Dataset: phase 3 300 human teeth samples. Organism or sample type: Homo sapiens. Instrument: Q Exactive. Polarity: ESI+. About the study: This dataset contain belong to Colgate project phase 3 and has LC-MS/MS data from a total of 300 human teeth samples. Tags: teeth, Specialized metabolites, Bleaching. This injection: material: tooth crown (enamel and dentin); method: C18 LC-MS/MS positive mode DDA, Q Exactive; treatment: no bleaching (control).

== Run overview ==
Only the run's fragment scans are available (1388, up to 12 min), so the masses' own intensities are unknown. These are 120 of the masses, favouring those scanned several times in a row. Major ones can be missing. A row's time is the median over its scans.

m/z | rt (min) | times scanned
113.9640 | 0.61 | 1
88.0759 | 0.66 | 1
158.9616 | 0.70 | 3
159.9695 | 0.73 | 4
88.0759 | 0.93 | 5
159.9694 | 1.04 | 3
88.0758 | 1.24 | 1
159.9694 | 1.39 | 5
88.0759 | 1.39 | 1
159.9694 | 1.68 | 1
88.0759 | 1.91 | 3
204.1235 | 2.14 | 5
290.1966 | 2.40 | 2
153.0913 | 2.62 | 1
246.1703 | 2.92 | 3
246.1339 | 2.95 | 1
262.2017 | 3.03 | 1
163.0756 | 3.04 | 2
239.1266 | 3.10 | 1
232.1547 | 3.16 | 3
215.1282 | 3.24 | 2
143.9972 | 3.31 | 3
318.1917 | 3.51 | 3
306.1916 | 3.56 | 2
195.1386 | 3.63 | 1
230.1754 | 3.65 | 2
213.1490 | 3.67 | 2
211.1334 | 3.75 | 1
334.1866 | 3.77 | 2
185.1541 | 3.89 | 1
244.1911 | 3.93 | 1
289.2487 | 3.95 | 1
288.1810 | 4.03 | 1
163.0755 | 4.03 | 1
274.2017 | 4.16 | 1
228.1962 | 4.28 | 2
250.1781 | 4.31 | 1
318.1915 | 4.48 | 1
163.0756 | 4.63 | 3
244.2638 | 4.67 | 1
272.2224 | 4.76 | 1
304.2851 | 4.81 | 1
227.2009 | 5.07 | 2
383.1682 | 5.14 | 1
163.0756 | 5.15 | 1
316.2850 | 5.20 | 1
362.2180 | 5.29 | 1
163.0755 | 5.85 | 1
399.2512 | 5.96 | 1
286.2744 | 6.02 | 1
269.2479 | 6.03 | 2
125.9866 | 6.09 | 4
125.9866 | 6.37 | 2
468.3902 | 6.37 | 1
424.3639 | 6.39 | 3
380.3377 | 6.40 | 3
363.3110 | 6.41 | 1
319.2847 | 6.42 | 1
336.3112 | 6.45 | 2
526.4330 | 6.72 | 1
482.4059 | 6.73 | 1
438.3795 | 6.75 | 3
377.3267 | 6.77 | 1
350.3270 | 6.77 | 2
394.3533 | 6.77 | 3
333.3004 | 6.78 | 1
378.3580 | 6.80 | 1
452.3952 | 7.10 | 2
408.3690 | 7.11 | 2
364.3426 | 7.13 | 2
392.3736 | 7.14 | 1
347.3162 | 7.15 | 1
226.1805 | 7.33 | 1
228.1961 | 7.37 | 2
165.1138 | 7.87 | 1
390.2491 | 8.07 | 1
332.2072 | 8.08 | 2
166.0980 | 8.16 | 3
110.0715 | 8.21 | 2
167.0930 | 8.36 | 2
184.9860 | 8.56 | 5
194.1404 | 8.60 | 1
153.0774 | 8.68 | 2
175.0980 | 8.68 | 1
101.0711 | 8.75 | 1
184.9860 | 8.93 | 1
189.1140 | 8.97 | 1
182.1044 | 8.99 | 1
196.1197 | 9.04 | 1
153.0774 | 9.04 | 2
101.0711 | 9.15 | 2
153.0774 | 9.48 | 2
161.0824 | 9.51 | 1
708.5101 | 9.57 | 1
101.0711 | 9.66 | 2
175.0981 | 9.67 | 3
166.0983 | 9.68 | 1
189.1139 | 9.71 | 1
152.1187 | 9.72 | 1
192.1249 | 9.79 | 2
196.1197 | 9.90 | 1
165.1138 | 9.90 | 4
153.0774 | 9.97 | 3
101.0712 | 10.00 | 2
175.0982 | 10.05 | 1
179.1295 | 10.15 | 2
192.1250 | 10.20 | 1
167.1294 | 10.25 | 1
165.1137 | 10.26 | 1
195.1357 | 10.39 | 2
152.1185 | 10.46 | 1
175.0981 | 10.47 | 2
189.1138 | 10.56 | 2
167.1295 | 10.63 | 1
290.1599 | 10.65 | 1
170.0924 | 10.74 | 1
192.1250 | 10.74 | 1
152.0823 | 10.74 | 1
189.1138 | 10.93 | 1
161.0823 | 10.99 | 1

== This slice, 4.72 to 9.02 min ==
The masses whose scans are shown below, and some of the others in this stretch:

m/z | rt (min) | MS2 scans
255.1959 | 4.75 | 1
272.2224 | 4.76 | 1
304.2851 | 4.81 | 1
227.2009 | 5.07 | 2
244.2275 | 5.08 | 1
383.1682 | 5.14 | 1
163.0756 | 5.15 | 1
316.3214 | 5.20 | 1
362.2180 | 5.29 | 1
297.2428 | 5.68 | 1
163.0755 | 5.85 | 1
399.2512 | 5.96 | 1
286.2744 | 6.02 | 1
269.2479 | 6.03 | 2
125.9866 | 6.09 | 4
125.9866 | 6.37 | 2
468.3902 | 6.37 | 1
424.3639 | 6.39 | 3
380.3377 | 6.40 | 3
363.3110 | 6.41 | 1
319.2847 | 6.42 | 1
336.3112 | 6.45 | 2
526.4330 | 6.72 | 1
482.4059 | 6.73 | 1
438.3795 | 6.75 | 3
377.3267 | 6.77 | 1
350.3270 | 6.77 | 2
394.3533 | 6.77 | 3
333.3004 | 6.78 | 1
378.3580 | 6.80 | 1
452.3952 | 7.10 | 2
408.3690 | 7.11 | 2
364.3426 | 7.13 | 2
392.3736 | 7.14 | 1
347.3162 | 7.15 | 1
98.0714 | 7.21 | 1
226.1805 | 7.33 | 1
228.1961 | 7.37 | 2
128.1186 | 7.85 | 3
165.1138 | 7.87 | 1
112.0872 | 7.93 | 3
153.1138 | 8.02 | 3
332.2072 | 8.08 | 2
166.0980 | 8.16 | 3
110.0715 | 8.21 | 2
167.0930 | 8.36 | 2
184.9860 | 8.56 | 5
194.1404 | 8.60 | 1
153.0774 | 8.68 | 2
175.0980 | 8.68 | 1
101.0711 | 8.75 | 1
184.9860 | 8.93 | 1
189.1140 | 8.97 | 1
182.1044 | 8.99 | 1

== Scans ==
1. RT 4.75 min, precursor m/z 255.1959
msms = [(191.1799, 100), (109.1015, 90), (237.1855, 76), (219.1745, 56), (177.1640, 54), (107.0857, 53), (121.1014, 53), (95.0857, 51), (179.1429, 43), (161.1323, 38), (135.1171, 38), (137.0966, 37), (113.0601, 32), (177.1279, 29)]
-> Ion formula C15H27O3+; adduct and structure open.
Fragment ions: 237.1855 C15H25O2+ loss of H2O | 219.1745 C15H23O+ loss of 2 H2O | 191.1799 C14H23+ loss of CH2O2 + H2O | 179.1429 C12H19O+ loss of C3H8O2 | 177.1640 C13H21+ loss of C2H6O3 | 177.1279 C12H17O+ | 161.1323 C12H17+ | 137.0966 C9H13O+ loss of C6H14O2 | 135.1171 C10H15+ loss of C5H12O3 | 121.1014 C9H13+ loss of C6H14O3 | 113.0601 C6H9O2+ loss of C9H18O | 109.1015 C8H13+ loss of C7H14O3 | 107.0857 C8H11+ loss of C7H16O3 | 95.0857 C7H11+ loss of C8H16O3

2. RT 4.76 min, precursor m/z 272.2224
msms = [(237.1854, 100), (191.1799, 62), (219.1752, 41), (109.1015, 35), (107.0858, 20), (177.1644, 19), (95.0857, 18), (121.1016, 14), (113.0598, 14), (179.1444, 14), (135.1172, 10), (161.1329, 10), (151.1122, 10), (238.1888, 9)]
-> C15H30NO3+; most likely C15H26O3 as [M+NH4]+. No structure assigned.
Fragment ions: 237.1854 C15H25O2+ loss of H2O + NH3 | 219.1752 C15H23O+ loss of 2 H2O + NH3 | 191.1799 C14H23+ | 179.1444 C12H19O+ | 177.1644 C13H21+ | 161.1329 C12H17+ | 135.1172 C10H15+ | 121.1016 C9H13+ | 113.0598 C6H9O2+ loss of C9H21NO | 109.1015 C8H13+ loss of C7H17NO3 | 107.0858 C8H11+ | 95.0857 C7H11+ loss of C8H19NO3

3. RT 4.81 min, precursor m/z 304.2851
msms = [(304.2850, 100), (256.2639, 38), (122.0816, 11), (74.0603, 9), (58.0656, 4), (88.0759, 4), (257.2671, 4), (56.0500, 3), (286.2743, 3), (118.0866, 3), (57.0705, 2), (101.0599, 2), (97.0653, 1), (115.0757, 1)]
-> Ion formula C17H38NO3+; adduct and structure open. Class: Organonitrogen compounds.
Fragment ions: 304.2850 precursor | 286.2743 C17H36NO2+ loss of H2O | 256.2639 C16H34NO+ loss of CH4O2 | 122.0816 C4H12NO3+ loss of C13H26 | 118.0866 C5H12NO2+ loss of C12H26O | 101.0599 C5H9O2+ | 88.0759 C4H10NO+ | 74.0603 C3H8NO+ | 58.0656 C3H8N+ | 57.0705 C4H9+ | 56.0500 C3H6N+

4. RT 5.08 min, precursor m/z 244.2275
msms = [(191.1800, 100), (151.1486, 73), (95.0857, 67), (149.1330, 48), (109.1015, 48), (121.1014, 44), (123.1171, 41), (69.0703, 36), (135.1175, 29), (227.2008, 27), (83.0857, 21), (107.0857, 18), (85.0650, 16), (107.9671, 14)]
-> Ion formula C14H30NO2+; adduct and structure open.
Fragment ions: 227.2008 C14H27O2+ loss of NH3 | 191.1800 C14H23+ loss of 2 H2O + NH3 | 151.1486 C11H19+ | 149.1330 C11H17+ | 123.1171 C9H15+ | 121.1014 C9H13+ | 109.1015 C8H13+ | 107.0857 C8H11+ | 95.0857 C7H11+ | 85.0650 C5H9O+ loss of C9H21NO | 83.0857 C6H11+ loss of C8H19NO2 | 69.0703 C5H9+ loss of C9H21NO2

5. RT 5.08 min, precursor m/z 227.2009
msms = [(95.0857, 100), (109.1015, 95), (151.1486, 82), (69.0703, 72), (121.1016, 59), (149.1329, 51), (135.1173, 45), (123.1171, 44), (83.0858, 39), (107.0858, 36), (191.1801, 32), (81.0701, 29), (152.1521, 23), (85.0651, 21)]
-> C14H27O2+; most likely C14H26O2 as [M+H]+. No structure assigned.
Fragment ions: 191.1801 C14H23+ loss of 2 H2O | 151.1486 C11H19+ loss of C3H8O2 | 149.1329 C11H17+ | 123.1171 C9H15+ loss of C5H12O2 | 121.1016 C9H13+ | 109.1015 C8H13+ loss of C6H14O2 | 107.0858 C8H11+ | 95.0857 C7H11+ loss of C7H16O2 | 85.0651 C5H9O+ loss of C9H18O | 83.0858 C6H11+ loss of C8H16O2 | 81.0701 C6H9+ loss of C8H18O2 | 69.0703 C5H9+ loss of C9H18O2

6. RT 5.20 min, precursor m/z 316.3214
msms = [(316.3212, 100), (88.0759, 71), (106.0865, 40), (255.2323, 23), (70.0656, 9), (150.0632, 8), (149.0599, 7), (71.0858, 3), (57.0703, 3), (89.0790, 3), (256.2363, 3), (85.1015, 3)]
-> Ion formula C19H42NO2+; adduct and structure open.
Fragment ions: 316.3212 precursor | 71.0858 C5H11+ | 57.0703 C4H9+

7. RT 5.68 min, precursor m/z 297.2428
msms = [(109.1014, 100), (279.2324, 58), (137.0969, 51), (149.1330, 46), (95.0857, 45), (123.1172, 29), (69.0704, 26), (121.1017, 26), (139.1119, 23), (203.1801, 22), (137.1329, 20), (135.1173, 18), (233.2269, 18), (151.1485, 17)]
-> Ion formula C18H33O3+; adduct and structure open.
Fragment ions: 279.2324 C18H31O2+ loss of H2O | 233.2269 C17H29+ loss of CH2O2 + H2O | 203.1801 C15H23+ | 151.1485 C11H19+ loss of C7H14O3 | 149.1330 C11H17+ loss of C7H16O3 | 139.1119 C9H15O+ loss of C9H18O2 | 137.1329 C10H17+ loss of C8H16O3 | 137.0969 C9H13O+ loss of C9H20O2 | 135.1173 C10H15+ loss of C8H18O3 | 123.1172 C9H15+ loss of C9H18O3 | 121.1017 C9H13+ loss of C9H20O3 | 109.1014 C8H13+ loss of C10H20O3 | 95.0857 C7H11+ | 69.0704 C5H9+

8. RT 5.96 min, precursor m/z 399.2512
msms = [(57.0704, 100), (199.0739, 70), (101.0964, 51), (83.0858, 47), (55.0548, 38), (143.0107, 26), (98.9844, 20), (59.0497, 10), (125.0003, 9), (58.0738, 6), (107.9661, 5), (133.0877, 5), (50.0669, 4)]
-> C18H39O7P, seen as [M+H]+. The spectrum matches Tri(butoxyethyl)phosphate, CCCCOCCOP(=O)(OCCOCCCC)OCCOCCCC (MSI level 2).
Fragment ions: 199.0739 C6H16O5P+ | 143.0107 C2H8O5P+ | 125.0003 C2H6O4P+ | 101.0964 C6H13O+ | 98.9844 H4O4P+ | 83.0858 C6H11+ | 59.0497 C3H7O+ | 57.0704 C4H9+ | 55.0548 C4H7+

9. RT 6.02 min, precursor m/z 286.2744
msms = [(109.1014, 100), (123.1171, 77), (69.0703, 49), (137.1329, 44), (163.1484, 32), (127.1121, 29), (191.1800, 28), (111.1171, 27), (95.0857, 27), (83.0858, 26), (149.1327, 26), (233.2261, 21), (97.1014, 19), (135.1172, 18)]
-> C17H36NO2+; most likely C17H32O2 as [M+NH4]+. No structure assigned.
Fragment ions: 233.2261 C17H29+ loss of 2 H2O + NH3 | 191.1800 C14H23+ | 149.1327 C11H17+ | 137.1329 C10H17+ | 135.1172 C10H15+ | 127.1121 C8H15O+ loss of C9H21NO | 123.1171 C9H15+ | 111.1171 C8H15+ loss of C9H21NO2 | 109.1014 C8H13+ | 97.1014 C7H13+ loss of C10H23NO2 | 95.0857 C7H11+ | 83.0858 C6H11+ | 69.0703 C5H9+

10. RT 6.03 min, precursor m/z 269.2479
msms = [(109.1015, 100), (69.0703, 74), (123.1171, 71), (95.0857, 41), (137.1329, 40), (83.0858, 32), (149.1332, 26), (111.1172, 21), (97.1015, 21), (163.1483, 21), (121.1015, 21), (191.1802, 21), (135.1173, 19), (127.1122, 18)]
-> Appears at about the same time as scan 9, and together they fit one molecule, C17H32O2, as [M+NH4]+ there and [M+H]+ here. The ion is then C17H33O2+.
Chance of each structure for C17H32O2 [M+H]+: CC(O)CC1C(C)(O)CCC2C(C)(C)CCCC21C, p=16% | something else, p=84%
Fragment ions: 191.1802 C14H23+ | 137.1329 C10H17+ loss of C7H16O2 | 135.1173 C10H15+ | 127.1122 C8H15O+ loss of C9H18O | 123.1171 C9H15+ loss of C8H18O2 | 121.1015 C9H13+ | 111.1172 C8H15+ loss of C9H18O2 | 109.1015 C8H13+ loss of C9H20O2 | 97.1015 C7H13+ loss of C10H20O2 | 95.0857 C7H11+ loss of C10H22O2 | 83.0858 C6H11+ loss of C11H22O2 | 69.0703 C5H9+

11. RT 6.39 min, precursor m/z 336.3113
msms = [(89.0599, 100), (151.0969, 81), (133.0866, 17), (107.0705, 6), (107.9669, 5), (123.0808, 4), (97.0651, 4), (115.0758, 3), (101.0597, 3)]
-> [M+NH4]+ of C18H38O4; probably Triethylene Glycol Monododecyl Ether, CCCCCCCCCCCCOCCOCCOCCO or a near isomer. Class: Organooxygen compounds.
Fragment ions: 151.0969 C6H15O4+ loss of C12H27N | 123.0808 C8H11O+ | 107.0705 C4H11O3+ | 97.0651 C6H9O+

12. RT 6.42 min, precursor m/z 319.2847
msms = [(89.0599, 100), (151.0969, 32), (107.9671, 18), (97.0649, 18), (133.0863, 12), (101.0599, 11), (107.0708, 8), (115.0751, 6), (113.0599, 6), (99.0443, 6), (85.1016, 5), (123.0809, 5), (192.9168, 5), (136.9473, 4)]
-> Appears at about the same time as scan 11, and the two masses fit one molecule, C18H38O4, as [M+NH4]+ there and [M+H]+ here. Formula C18H38O4, ion [M+H]+. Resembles Triethylene Glycol Monododecyl Ether (CCCCCCCCCCCCOCCOCCOCCO) but not peak for peak; possibly an isomer. The spectrum does not place double bonds or branches.
Fragment ions: 151.0969 C6H15O4+ loss of C12H24 | 107.0708 C4H11O3+ | 85.1016 C6H13+

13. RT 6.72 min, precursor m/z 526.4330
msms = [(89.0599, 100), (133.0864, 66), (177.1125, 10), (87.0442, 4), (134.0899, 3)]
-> C27H60NO8+; most likely C27H56O8 as [M+NH4]+. No structure assigned.
Chance of each structure for C27H56O8 [M+NH4]+: CCCCCCCCCCCCCOCCOCCOCCOCCOCCOCCOCCO, p=19% | CCCCCCCCCCCC(C)OCCOCCOCCOCCOCCOCCOCCO (in silico), p=10% | something else, p=71%
Fragment ions: 87.0442 C4H7O2+

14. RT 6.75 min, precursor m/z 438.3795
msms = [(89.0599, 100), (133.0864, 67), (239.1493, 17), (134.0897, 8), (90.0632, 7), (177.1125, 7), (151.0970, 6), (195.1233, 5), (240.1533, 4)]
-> C23H52NO6+; most likely C23H48O6 as [M+NH4]+. No structure assigned.
Chance of each structure for C23H48O6 [M+NH4]+: 2-[2-[2-[2-(2-tridecoxyethoxy)ethoxy]ethoxy]ethoxy]ethanol, CCCCCCCCCCCCCOCCOCCOCCOCCOCCO, p=13% | CCCCCCCCCCCC(C)OCCOCCOCCOCCOCCO (in silico), p=8% | CCCCCCCC(CCCCC)OCCOCCOCCOCCOCCO, p=3% | something else, p=76%
Fragment ions: 239.1493 C10H23O6+ loss of C13H29N | 195.1233 C8H19O5+ | 151.0970 C6H15O4+

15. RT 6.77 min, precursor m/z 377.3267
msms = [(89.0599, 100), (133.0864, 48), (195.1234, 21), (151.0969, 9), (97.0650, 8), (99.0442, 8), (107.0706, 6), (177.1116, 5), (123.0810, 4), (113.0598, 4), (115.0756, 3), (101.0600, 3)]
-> Tentatively 2-[2-[2-(2-tridecoxyethoxy)ethoxy]ethoxy]ethanol, CCCCCCCCCCCCCOCCOCCOCCOCCO or a related isomer (C21H44O5, [M+H]+). Class: Organooxygen compounds.
Chance of each structure for C21H44O5 [M+H]+: 2-[2-[2-(2-tridecoxyethoxy)ethoxy]ethoxy]ethanol, CCCCCCCCCCCCCOCCOCCOCCOCCO, p=42% | something else, p=58%
Fragment ions: 195.1234 C8H19O5+ loss of C13H26 | 151.0969 C6H15O4+ | 123.0810 C8H11O+ | 107.0706 C4H11O3+ | 99.0442 C5H7O2+ | 97.0650 C6H9O+

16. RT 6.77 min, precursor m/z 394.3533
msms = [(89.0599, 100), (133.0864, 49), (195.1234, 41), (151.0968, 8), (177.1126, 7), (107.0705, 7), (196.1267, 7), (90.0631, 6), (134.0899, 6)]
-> Appears at about the same time as scan 15, and together they fit one molecule, C21H44O5, as [M+H]+ there and [M+NH4]+ here. That would make the ion C21H48NO5+.
Chance of each structure for C21H44O5 [M+NH4]+: 2-[2-[2-(2-tridecoxyethoxy)ethoxy]ethoxy]ethanol, CCCCCCCCCCCCCOCCOCCOCCOCCO, p=13% | 2-[2-[2-(2-tridecan-7-yloxyethoxy)ethoxy]ethoxy]ethanol, CCCCCCC(CCCCCC)OCCOCCOCCOCCO, p=6% | CCCCCCCCCCCC(C)OCCOCCOCCOCCO (in silico), p=4% | something else, p=77%
Fragment ions: 195.1234 C8H19O5+ loss of C13H29N | 151.0968 C6H15O4+ | 107.0705 C4H11O3+

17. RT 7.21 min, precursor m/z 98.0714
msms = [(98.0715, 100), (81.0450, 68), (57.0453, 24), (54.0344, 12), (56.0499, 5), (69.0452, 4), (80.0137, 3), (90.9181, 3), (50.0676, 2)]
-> Ion formula C4H8N3+; adduct and structure open.
Fragment ions: 98.0715 precursor | 81.0450 C4H5N2+ loss of NH3 | 69.0452 C3H5N2+ loss of CH3N | 57.0453 C2H5N2+ loss of C2H3N | 56.0499 C3H6N+ loss of CH2N2 | 54.0344 C3H4N+ loss of CH4N2

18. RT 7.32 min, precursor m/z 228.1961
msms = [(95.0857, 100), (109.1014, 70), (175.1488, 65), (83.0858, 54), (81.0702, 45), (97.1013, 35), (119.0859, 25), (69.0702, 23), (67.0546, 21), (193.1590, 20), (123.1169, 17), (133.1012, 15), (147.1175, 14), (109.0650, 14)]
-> Ion formula C13H26NO2+; adduct and structure open. Class: Fatty Acyls.
Fragment ions: 193.1590 C13H21O+ loss of H2O + NH3 | 175.1488 C13H19+ loss of 2 H2O + NH3 | 147.1175 C11H15+ | 133.1012 C10H13+ | 123.1169 C9H15+ loss of C4H11NO2 | 119.0859 C9H11+ | 109.1014 C8H13+ loss of C5H13NO2 | 109.0650 C7H9O+ | 97.1013 C7H13+ loss of C6H13NO2 | 95.0857 C7H11+ loss of C6H15NO2 | 83.0858 C6H11+ loss of C7H15NO2 | 81.0702 C6H9+ loss of C7H17NO2 | 69.0702 C5H9+ loss of C8H17NO2 | 67.0546 C5H7+ loss of C8H19NO2

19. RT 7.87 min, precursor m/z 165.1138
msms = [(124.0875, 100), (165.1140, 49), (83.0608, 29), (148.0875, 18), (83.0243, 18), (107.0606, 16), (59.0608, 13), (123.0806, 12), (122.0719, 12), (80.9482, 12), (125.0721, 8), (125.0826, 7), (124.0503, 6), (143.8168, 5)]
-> Ion formula C8H13N4+; adduct and structure open.
Fragment ions: 165.1140 precursor | 148.0875 C8H10N3+ loss of NH3 | 125.0826 C5H9N4+ loss of C3H4 | 124.0875 C6H10N3+ loss of C2H3N | 122.0719 C6H8N3+ loss of C2H5N | 107.0606 C6H7N2+ loss of C2H6N2 | 83.0608 C4H7N2+ loss of C4H6N2 | 59.0608 C2H7N2+ loss of C6H6N2

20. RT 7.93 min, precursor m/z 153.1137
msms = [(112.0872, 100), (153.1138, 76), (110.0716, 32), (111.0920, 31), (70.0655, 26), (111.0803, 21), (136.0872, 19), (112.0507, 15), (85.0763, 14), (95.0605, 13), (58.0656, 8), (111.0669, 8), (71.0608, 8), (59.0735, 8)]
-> Ion formula C7H13N4+; adduct and structure open.
Fragment ions: 153.1138 precursor | 136.0872 C7H10N3+ loss of NH3 | 112.0872 C5H10N3+ loss of C2H3N | 111.0920 C6H11N2+ loss of CH2N2 | 111.0669 C4H7N4+ loss of C3H6 | 110.0716 C5H8N3+ loss of C2H5N | 95.0605 C5H7N2+ loss of C2H6N2 | 85.0763 C4H9N2+ loss of C3H4N2 | 71.0608 C3H7N2+ loss of C4H6N2 | 70.0655 C4H8N+ loss of C3H5N3 | 58.0656 C3H8N+ loss of C4H5N3

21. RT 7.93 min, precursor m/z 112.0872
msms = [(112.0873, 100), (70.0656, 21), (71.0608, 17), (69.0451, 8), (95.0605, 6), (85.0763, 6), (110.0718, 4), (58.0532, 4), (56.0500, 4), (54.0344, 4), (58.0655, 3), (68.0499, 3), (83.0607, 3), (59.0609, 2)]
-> Ion formula C5H10N3+; adduct and structure open.
Fragment ions: 112.0873 precursor | 95.0605 C5H7N2+ loss of NH3 | 85.0763 C4H9N2+ loss of HCN | 83.0607 C4H7N2+ loss of CH3N | 71.0608 C3H7N2+ loss of C2H3N | 70.0656 C4H8N+ loss of CH2N2 | 69.0451 C3H5N2+ loss of C2H5N | 68.0499 C4H6N+ loss of CH4N2 | 59.0609 C2H7N2+ loss of C3H3N | 58.0655 C3H8N+ loss of C2H2N2 | 56.0500 C3H6N+ loss of C2H4N2 | 54.0344 C3H4N+ loss of C2H6N2

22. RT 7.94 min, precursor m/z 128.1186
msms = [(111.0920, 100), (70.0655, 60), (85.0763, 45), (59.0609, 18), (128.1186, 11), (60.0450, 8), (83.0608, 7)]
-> Ion formula C6H14N3+; adduct and structure open.
Chance of each structure for C6H13N3 [M+H]+: 2-(2-methyl-4,5-dihydroimidazol-1-yl)ethanamine, CC1=NCCN1CCN, p=10% | something else, p=90%
Fragment ions: 128.1186 precursor | 111.0920 C6H11N2+ loss of NH3 | 85.0763 C4H9N2+ loss of C2H5N | 83.0608 C4H7N2+ loss of C2H7N | 70.0655 C4H8N+ loss of C2H6N2 | 59.0609 C2H7N2+ loss of C4H7N

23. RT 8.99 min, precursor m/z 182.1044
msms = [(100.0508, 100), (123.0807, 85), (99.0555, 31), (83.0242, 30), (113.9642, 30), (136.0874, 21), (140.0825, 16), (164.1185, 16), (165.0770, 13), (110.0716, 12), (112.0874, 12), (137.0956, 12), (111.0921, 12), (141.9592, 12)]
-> Tentative composition C7H12N5O+.
Fragment ions: 165.0770 C7H9N4O+ loss of NH3 | 140.0825 C6H10N3O+ loss of CH2N2 | 112.0874 C5H10N3+ loss of C2H2N2O | 111.0921 C6H11N2+ loss of CHN3O | 110.0716 C5H8N3+ loss of C2H4N2O | 100.0508 C3H6N3O+ loss of C4H6N2 | 99.0555 C4H7N2O+ loss of C3H5N3 | 83.0242 C3H3N2O+ loss of C4H9N3

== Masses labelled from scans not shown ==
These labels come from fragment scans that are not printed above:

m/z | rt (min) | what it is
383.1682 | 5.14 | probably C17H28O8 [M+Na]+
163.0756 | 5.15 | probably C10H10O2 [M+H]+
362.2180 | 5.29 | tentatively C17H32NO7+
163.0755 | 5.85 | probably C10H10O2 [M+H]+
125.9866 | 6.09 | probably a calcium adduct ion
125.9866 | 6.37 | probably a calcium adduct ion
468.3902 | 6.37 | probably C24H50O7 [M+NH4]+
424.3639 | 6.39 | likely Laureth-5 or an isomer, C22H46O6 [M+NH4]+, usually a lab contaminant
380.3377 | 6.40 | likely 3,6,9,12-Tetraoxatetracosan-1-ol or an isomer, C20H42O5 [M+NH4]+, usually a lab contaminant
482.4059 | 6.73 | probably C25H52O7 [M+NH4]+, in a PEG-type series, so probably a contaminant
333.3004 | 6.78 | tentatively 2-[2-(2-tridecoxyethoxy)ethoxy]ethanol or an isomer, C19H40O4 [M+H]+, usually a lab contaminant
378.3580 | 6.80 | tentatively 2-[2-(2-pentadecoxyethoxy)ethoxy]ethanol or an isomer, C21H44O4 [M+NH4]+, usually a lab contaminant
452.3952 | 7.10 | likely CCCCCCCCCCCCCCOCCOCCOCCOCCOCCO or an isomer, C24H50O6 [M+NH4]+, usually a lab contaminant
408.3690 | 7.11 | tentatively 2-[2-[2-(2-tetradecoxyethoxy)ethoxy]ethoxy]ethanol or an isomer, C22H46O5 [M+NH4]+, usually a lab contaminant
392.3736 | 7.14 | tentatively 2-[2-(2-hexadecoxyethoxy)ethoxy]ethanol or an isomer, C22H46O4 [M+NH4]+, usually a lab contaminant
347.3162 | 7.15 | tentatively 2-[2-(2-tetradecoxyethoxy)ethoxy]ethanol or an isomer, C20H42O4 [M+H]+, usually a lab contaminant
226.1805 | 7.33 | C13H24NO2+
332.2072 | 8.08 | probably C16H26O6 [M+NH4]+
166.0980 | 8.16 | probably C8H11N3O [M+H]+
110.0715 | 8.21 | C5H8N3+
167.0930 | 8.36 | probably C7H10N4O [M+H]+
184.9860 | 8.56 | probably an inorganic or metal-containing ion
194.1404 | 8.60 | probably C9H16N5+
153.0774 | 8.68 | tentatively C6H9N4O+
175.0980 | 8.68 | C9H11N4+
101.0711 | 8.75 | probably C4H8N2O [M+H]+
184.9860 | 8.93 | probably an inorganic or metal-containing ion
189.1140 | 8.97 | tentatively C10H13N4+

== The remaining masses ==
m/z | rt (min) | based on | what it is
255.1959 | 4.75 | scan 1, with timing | probably [M+H]+ of the molecule that gives 272.2224 (C15H26O3)
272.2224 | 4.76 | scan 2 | probably C15H26O3 [M+NH4]+
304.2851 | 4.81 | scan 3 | C17H38NO3+
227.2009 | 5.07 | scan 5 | probably C14H26O2 [M+H]+
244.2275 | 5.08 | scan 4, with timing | probably [M+NH4]+ of the molecule that gives 227.2009 (C14H26O2)
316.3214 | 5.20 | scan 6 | C19H42NO2+
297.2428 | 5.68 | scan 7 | C18H33O3+
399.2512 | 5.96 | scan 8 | putatively Tri(butoxyethyl)phosphate, C18H39O7P [M+H]+, usually a lab contaminant
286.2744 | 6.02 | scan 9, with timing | probably [M+NH4]+ of the molecule that gives 269.2479 (C17H32O2)
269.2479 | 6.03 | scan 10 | probably C17H32O2 [M+H]+
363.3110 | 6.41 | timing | probably [M+H]+ of the molecule that gives 380.3377 (likely 3,6,9,12-Tetraoxatetracosan-1-ol or an isomer), usually a lab contaminant
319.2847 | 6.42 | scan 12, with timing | probably [M+H]+ of the molecule that gives 336.3112 (likely Triethylene Glycol Monododecyl Ether or an isomer), usually a lab contaminant
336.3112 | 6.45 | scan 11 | likely Triethylene Glycol Monododecyl Ether or an isomer, C18H38O4 [M+NH4]+, usually a lab contaminant
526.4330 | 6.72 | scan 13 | probably C27H56O8 [M+NH4]+, in a PEG-type series, so probably a contaminant
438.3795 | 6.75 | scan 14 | probably C23H48O6 [M+NH4]+, in a PEG-type series, so probably a contaminant
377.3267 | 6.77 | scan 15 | tentatively 2-[2-[2-(2-tridecoxyethoxy)ethoxy]ethoxy]ethanol or an isomer, C21H44O5 [M+H]+, usually a lab contaminant
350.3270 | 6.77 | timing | probably [M+NH4]+ of the molecule that gives 333.3004 (tentatively 2-[2-(2-tridecoxyethoxy)ethoxy]ethanol or an isomer), usually a lab contaminant
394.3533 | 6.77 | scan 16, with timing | probably [M+NH4]+ of the molecule that gives 377.3267 (C21H44O5), usually a lab contaminant
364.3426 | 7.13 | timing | probably [M+NH4]+ of the molecule that gives 347.3162 (tentatively 2-[2-(2-tetradecoxyethoxy)ethoxy]ethanol or an isomer), usually a lab contaminant
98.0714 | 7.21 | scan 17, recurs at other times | C4H8N3+ (perhaps background, or a peak's tail)
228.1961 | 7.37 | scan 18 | C13H26NO2+
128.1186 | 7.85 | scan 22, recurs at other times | C6H14N3+ (perhaps background, or a peak's tail)
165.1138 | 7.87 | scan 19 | C8H13N4+
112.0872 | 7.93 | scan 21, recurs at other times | C5H10N3+ (perhaps background, or a peak's tail)
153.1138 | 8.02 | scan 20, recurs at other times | C7H13N4+ (perhaps background, or a peak's tail)
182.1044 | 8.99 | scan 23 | tentatively C7H12N5O+

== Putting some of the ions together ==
- At 4.76 min, 2 masses probably come from one molecule, C15H26O3: 272.2224 [M+NH4]+ and 255.1959 [M+H]+.
- At 5.07 min, 2 masses probably come from one molecule, C14H26O2: 227.2009 [M+H]+ and 244.2275 [M+NH4]+.
- At 6.03 min, 2 masses probably come from one molecule, C17H32O2: 269.2479 [M+H]+ and 286.2744 [M+NH4]+.
- At 6.40 min, 2 masses probably come from one molecule, likely 3,6,9,12-Tetraoxatetracosan-1-ol or an isomer (C20H42O5), usually a lab contaminant: 380.3377 [M+NH4]+ and 363.3110 [M+H]+.
- At 6.45 min, 2 masses probably come from one molecule, likely Triethylene Glycol Monododecyl Ether or an isomer (C18H38O4), usually a lab contaminant: 336.3112 [M+NH4]+ and 319.2847 [M+H]+.
- At 6.77 min, 2 masses probably come from one molecule, tentatively 2-[2-[2-(2-tridecoxyethoxy)ethoxy]ethoxy]ethanol or an isomer (C21H44O5), usually a lab contaminant: 377.3267 [M+H]+ and 394.3533 [M+NH4]+.
- At 6.78 min, 2 masses probably come from one molecule, tentatively 2-[2-(2-tridecoxyethoxy)ethoxy]ethanol or an isomer (C19H40O4), usually a lab contaminant: 333.3004 [M+H]+ and 350.3270 [M+NH4]+.
- At 7.15 min, 2 masses probably come from one molecule, tentatively 2-[2-(2-tetradecoxyethoxy)ethoxy]ethanol or an isomer (C20H42O4), usually a lab contaminant: 347.3162 [M+H]+ and 364.3426 [M+NH4]+.